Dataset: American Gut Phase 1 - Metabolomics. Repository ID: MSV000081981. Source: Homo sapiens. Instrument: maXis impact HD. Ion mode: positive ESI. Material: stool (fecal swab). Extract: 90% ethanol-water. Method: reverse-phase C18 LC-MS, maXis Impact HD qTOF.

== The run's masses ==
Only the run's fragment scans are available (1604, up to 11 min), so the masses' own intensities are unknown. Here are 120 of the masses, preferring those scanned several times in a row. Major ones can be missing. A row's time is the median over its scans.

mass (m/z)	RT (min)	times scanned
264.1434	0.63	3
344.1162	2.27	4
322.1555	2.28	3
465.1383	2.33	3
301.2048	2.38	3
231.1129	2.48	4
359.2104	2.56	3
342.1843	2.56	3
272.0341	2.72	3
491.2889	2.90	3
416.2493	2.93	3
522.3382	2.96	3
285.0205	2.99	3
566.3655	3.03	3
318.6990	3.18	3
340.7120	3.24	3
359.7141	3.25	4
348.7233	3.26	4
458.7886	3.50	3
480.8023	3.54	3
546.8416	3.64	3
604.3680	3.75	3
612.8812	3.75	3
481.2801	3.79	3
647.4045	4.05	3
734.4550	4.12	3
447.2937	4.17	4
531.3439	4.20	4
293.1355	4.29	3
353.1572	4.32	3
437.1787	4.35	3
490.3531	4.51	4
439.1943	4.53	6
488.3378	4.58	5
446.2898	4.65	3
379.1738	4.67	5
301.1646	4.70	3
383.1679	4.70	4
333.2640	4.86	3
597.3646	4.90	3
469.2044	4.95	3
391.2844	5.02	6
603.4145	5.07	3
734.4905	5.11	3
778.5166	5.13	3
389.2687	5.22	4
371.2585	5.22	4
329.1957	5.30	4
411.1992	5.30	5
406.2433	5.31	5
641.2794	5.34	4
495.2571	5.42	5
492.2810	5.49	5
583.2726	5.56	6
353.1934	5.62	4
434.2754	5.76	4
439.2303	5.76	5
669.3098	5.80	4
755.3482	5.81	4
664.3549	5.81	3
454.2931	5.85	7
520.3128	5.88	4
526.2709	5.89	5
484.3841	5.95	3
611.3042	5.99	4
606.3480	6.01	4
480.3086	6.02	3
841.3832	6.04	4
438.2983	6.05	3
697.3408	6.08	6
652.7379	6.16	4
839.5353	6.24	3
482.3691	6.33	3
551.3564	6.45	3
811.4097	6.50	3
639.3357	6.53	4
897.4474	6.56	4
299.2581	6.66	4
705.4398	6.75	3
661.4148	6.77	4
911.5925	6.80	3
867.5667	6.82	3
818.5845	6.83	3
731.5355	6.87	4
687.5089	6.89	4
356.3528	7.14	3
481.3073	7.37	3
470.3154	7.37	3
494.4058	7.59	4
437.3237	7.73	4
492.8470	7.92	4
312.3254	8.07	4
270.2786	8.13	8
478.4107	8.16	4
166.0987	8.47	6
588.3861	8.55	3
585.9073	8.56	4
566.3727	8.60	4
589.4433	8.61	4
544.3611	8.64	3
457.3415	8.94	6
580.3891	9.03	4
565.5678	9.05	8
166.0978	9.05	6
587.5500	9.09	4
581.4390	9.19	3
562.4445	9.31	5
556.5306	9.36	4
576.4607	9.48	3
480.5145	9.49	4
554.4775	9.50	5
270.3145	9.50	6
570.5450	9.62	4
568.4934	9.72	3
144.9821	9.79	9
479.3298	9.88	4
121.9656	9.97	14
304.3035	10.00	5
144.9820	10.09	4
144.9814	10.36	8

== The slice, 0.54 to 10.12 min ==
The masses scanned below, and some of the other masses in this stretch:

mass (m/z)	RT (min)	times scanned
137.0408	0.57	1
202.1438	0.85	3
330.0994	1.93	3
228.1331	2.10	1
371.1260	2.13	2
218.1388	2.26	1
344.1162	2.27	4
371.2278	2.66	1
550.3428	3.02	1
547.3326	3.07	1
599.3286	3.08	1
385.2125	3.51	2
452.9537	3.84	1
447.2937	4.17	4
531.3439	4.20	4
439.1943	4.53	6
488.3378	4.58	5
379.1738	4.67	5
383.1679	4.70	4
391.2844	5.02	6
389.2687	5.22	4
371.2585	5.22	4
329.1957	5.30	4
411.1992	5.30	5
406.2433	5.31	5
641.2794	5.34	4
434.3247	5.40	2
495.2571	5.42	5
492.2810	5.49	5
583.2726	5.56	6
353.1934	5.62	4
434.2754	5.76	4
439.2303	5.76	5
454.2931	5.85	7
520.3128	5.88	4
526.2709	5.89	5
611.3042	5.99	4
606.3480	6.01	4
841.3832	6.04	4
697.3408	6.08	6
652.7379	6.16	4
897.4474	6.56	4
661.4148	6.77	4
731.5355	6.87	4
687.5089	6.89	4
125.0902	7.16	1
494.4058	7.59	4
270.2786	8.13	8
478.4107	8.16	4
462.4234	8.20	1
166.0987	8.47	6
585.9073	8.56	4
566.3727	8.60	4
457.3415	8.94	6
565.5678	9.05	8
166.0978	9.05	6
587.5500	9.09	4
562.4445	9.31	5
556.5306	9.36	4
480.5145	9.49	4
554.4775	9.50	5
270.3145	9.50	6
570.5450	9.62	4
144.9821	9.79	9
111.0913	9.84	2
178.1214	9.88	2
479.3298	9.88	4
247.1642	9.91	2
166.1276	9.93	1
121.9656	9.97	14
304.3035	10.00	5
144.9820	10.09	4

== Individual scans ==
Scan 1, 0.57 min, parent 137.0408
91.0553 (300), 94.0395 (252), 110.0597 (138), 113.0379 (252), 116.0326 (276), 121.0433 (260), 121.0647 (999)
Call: No confident formula. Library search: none.

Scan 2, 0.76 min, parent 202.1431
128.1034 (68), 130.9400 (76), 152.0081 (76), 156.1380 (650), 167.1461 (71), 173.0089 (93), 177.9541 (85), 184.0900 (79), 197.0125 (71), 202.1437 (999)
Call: Likely formula C10H19NO3 ([M+H]+, ion C10H20NO3+).

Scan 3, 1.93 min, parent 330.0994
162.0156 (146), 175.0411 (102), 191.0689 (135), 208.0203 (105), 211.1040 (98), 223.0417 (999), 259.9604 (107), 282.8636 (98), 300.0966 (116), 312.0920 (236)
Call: No confident formula. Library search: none.

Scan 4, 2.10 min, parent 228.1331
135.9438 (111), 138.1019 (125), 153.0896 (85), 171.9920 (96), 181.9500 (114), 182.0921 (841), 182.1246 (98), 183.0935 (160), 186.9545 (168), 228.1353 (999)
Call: Neutral losses: C2H6O to 182.0921. Fragments with one fitting formula: 138.1019 C7H12N3+. Formula candidates: C10H18N3O3+, score 0.32. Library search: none.

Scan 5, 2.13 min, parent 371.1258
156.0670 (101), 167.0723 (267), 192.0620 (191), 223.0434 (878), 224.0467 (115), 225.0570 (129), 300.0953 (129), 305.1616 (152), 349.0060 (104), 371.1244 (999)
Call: No confident formula. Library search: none.

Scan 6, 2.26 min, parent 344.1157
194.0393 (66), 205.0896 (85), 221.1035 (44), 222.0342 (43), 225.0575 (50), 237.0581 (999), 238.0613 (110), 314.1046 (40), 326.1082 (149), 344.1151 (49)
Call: Probably not a sample metabolite as such: calcium adduct ion, CaC17H22NO4+.

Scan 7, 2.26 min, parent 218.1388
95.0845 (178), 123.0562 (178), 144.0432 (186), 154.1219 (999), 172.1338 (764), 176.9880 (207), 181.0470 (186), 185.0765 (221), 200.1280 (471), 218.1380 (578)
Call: Composition C10H20NO4+; not identified further. Class: Carboxylic acids and derivatives.
Peak formulas, by exact mass: 95.0845 C7H11+; 154.1219 C9H16NO+ (CH2O2 + H2O lost); 172.1338 C9H18NO2+ (CH2O2 lost); 200.1280 C10H18NO3+ (H2O lost); 218.1380 C10H20NO4+ precursor

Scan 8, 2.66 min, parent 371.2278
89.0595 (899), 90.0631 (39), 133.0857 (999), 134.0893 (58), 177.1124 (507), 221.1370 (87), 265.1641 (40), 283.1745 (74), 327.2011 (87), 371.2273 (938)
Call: Composition C16H35O9+; not identified further. Class: Organooxygen compounds.
Peak formulas, by exact mass: 89.0595 C4H9O2+; 177.1124 C8H17O4+; 221.1370 C10H21O5+; 265.1641 C12H25O6+; 283.1745 C12H27O7+ (C4H8O2 lost); 327.2011 C14H31O8+ (C2H4O lost); 371.2273 C16H35O9+ precursor

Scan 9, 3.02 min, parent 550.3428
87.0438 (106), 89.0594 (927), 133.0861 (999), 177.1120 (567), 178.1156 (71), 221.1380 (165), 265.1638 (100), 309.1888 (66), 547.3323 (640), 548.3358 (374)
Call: Likely formula C23H48O13 ([M+NH4]+, ion C23H52NO13+).
Chance of each structure for C23H48O13 [M+NH4]+: 6% OCCOCCOCCOCCOCCOCCOCCOCCOCCOCCOCCOCO (in silico); 5% OCCOCCOCCOCCOCCOCCOCCOCCOCCOCCOCC(O)CO (in silico); 89% not listed
Peak formulas, by exact mass: 87.0438 C4H7O2+; 89.0594 C4H9O2+; 177.1120 C8H17O4+; 221.1380 C10H21O5+; 265.1638 C12H25O6+

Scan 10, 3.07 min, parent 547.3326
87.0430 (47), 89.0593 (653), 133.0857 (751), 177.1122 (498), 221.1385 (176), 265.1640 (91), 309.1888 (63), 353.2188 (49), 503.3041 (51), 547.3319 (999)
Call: Composition C24H51O13+; not identified further. Class: Organooxygen compounds.
Peak formulas, by exact mass: 87.0430 C4H7O2+; 89.0593 C4H9O2+; 177.1122 C8H17O4+; 221.1385 C10H21O5+; 265.1640 C12H25O6+; 309.1888 C14H29O7+; 503.3041 C22H47O12+ (C2H4O lost); 547.3319 C24H51O13+ precursor

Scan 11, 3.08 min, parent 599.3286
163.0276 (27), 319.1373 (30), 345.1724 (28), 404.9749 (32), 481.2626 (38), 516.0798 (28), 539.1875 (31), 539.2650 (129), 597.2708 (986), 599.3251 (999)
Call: Ion formula probably C25H52NaO14+. This ion alone may not settle the call.

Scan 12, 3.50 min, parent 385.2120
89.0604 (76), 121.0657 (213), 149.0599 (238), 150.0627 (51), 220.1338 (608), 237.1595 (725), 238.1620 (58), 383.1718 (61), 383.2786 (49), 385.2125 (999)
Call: Composition C22H29N2O4+; not identified further.
Peak formulas, by exact mass: 149.0599 C9H9O2+; 220.1338 C13H18NO2+; 237.1595 C13H21N2O2+; 385.2125 C22H29N2O4+ precursor

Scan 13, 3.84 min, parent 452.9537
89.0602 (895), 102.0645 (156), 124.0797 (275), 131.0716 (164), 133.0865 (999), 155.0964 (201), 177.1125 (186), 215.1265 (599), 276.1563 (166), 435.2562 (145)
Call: Fragments with one fitting formula: 89.0602 C4H9O2+. Often a marker: 89.0602 (polyethylene glycol unit); isomers are possible. No confident formula. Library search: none.

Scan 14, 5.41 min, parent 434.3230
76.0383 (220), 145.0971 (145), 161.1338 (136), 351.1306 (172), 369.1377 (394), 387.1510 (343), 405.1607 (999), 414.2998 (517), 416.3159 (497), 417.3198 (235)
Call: Fragments with one fitting formula: 76.0383 C2H6NO2+. No confident formula. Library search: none.

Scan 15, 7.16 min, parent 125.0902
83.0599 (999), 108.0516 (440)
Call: Ion formula probably C6H10N3+. The selected precursor is its M+1 isotope peak.

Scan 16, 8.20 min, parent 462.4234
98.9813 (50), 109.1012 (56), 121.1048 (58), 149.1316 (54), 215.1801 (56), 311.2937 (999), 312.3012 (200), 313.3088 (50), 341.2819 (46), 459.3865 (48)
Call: Fragments with one fitting formula: 149.1316 C11H17+, 109.1012 C8H13+. No confident formula. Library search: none.

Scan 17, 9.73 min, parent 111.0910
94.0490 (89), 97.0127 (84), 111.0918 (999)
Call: Composition C6H11N2+; not identified further. This scan alone may not settle the call.

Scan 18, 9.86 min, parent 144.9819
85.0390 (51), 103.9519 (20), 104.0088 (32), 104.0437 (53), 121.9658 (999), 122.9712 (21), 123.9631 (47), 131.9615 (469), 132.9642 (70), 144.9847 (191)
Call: Reads as inorganic or metal-containing ion.

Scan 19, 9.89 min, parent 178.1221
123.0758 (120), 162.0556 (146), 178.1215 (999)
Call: Ion formula probably C11H16NO+. This scan alone may not settle the call.

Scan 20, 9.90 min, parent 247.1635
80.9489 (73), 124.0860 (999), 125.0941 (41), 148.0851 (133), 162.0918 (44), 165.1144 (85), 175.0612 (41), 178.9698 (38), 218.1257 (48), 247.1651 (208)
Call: Ion formula probably C11H23N2O4+. This scan alone may not settle the call. Some main peaks are unassigned, so the spectrum may be mixed.

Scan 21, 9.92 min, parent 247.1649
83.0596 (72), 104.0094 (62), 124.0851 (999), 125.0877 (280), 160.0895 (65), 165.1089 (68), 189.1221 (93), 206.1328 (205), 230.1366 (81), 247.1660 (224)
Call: Composition C12H19N6+; not identified further. This scan alone may not settle the call. Some main peaks are unassigned, so the spectrum may be mixed.

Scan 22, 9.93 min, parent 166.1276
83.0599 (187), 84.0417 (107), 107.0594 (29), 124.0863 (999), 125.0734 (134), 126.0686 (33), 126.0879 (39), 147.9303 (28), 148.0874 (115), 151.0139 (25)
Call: No confident formula. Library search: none.

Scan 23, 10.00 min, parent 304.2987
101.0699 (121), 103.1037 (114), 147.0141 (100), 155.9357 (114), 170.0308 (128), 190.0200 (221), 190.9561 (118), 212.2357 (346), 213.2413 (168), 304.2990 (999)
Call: Composition C21H38N+; not identified further.

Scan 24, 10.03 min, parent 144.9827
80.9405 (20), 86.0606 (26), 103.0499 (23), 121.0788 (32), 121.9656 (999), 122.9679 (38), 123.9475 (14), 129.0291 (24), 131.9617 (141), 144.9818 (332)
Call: Reads as inorganic or metal-containing ion.

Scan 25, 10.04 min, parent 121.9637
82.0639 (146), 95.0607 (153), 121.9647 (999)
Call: Reads as inorganic or metal-containing ion. This scan alone may not settle the call.

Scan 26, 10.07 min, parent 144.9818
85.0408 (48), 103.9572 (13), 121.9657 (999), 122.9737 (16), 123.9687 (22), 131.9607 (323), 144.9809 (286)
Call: Reads as inorganic or metal-containing ion.

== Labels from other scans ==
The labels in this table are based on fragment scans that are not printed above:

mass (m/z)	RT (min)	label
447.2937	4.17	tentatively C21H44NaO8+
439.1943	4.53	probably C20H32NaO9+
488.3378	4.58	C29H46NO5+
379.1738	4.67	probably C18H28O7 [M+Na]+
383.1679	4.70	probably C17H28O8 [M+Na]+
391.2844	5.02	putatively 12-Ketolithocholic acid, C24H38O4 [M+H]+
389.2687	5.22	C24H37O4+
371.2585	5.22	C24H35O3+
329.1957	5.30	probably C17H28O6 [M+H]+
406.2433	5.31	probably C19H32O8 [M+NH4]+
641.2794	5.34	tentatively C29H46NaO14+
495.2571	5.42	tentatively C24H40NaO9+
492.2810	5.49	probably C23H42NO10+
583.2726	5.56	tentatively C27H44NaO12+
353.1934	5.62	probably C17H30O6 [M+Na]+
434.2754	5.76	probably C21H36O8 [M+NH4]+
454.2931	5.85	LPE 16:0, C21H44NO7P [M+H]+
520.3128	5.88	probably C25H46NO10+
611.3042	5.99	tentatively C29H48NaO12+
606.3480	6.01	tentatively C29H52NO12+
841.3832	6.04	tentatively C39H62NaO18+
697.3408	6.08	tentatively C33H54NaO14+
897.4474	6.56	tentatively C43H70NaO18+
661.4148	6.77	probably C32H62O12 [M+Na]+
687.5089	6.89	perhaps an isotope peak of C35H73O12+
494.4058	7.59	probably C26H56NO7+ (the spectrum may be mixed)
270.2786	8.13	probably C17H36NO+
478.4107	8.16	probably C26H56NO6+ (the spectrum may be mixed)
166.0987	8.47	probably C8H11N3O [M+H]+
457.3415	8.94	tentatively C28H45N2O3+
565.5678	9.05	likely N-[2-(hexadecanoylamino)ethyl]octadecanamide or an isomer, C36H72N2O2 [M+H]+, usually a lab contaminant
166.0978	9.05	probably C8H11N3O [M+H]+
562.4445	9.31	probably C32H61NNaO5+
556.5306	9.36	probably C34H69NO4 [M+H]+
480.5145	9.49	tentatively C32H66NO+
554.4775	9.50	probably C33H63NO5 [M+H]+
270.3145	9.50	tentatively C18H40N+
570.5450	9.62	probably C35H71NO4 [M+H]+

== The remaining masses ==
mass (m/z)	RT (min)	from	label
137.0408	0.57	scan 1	unassigned
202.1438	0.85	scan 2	probably C10H19NO3 [M+H]+
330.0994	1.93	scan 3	unassigned
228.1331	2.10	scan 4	unassigned
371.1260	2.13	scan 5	unassigned
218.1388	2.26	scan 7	C10H20NO4+
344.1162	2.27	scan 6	probably a calcium adduct ion
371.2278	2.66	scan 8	C16H35O9+
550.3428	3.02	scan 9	probably C23H48O13 [M+NH4]+
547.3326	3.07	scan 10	C24H51O13+
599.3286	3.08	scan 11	tentatively C25H52NaO14+
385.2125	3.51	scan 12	C22H29N2O4+
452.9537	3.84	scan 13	unassigned
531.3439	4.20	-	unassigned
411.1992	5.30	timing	probably [M+Na]+ of the molecule that gives 406.2433 (C19H32O8)
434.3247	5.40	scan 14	unassigned
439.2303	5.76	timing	probably [M+Na]+ of the molecule that gives 434.2754 (C21H36O8)
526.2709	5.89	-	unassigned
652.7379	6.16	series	likely a PEG-type polymer or detergent, one of a series 44.026 Da apart in neutral mass
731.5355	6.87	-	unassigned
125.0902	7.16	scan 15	perhaps an isotope peak of C6H10N3+
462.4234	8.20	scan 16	unassigned
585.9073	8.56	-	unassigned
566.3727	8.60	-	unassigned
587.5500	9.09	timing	probably [M+Na]+ of the molecule that gives 565.5678 (likely N-[2-(hexadecanoylamino)ethyl]octadecanamide or an isomer), usually a lab contaminant
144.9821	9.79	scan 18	probably an inorganic or metal-containing ion
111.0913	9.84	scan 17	probably C6H11N2+
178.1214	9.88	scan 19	tentatively C11H16NO+
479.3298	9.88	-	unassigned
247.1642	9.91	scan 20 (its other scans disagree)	tentatively C11H23N2O4+ (the spectrum may be mixed)
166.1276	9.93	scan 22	unassigned
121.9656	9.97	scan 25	probably an inorganic or metal-containing ion
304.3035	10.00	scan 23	probably C21H38N+
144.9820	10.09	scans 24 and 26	probably an inorganic or metal-containing ion

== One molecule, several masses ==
- At 5.31 min, 2 masses probably come from one molecule, C19H32O8: 406.2433 [M+NH4]+ and 411.1992 [M+Na]+.
- At 5.76 min, 2 masses probably come from one molecule, C21H36O8: 434.2754 [M+NH4]+ and 439.2303 [M+Na]+.
- At 9.05 min, 2 masses probably come from one molecule, likely N-[2-(hexadecanoylamino)ethyl]octadecanamide or an isomer (C36H72N2O2), usually a lab contaminant: 565.5678 [M+H]+ and 587.5500 [M+Na]+.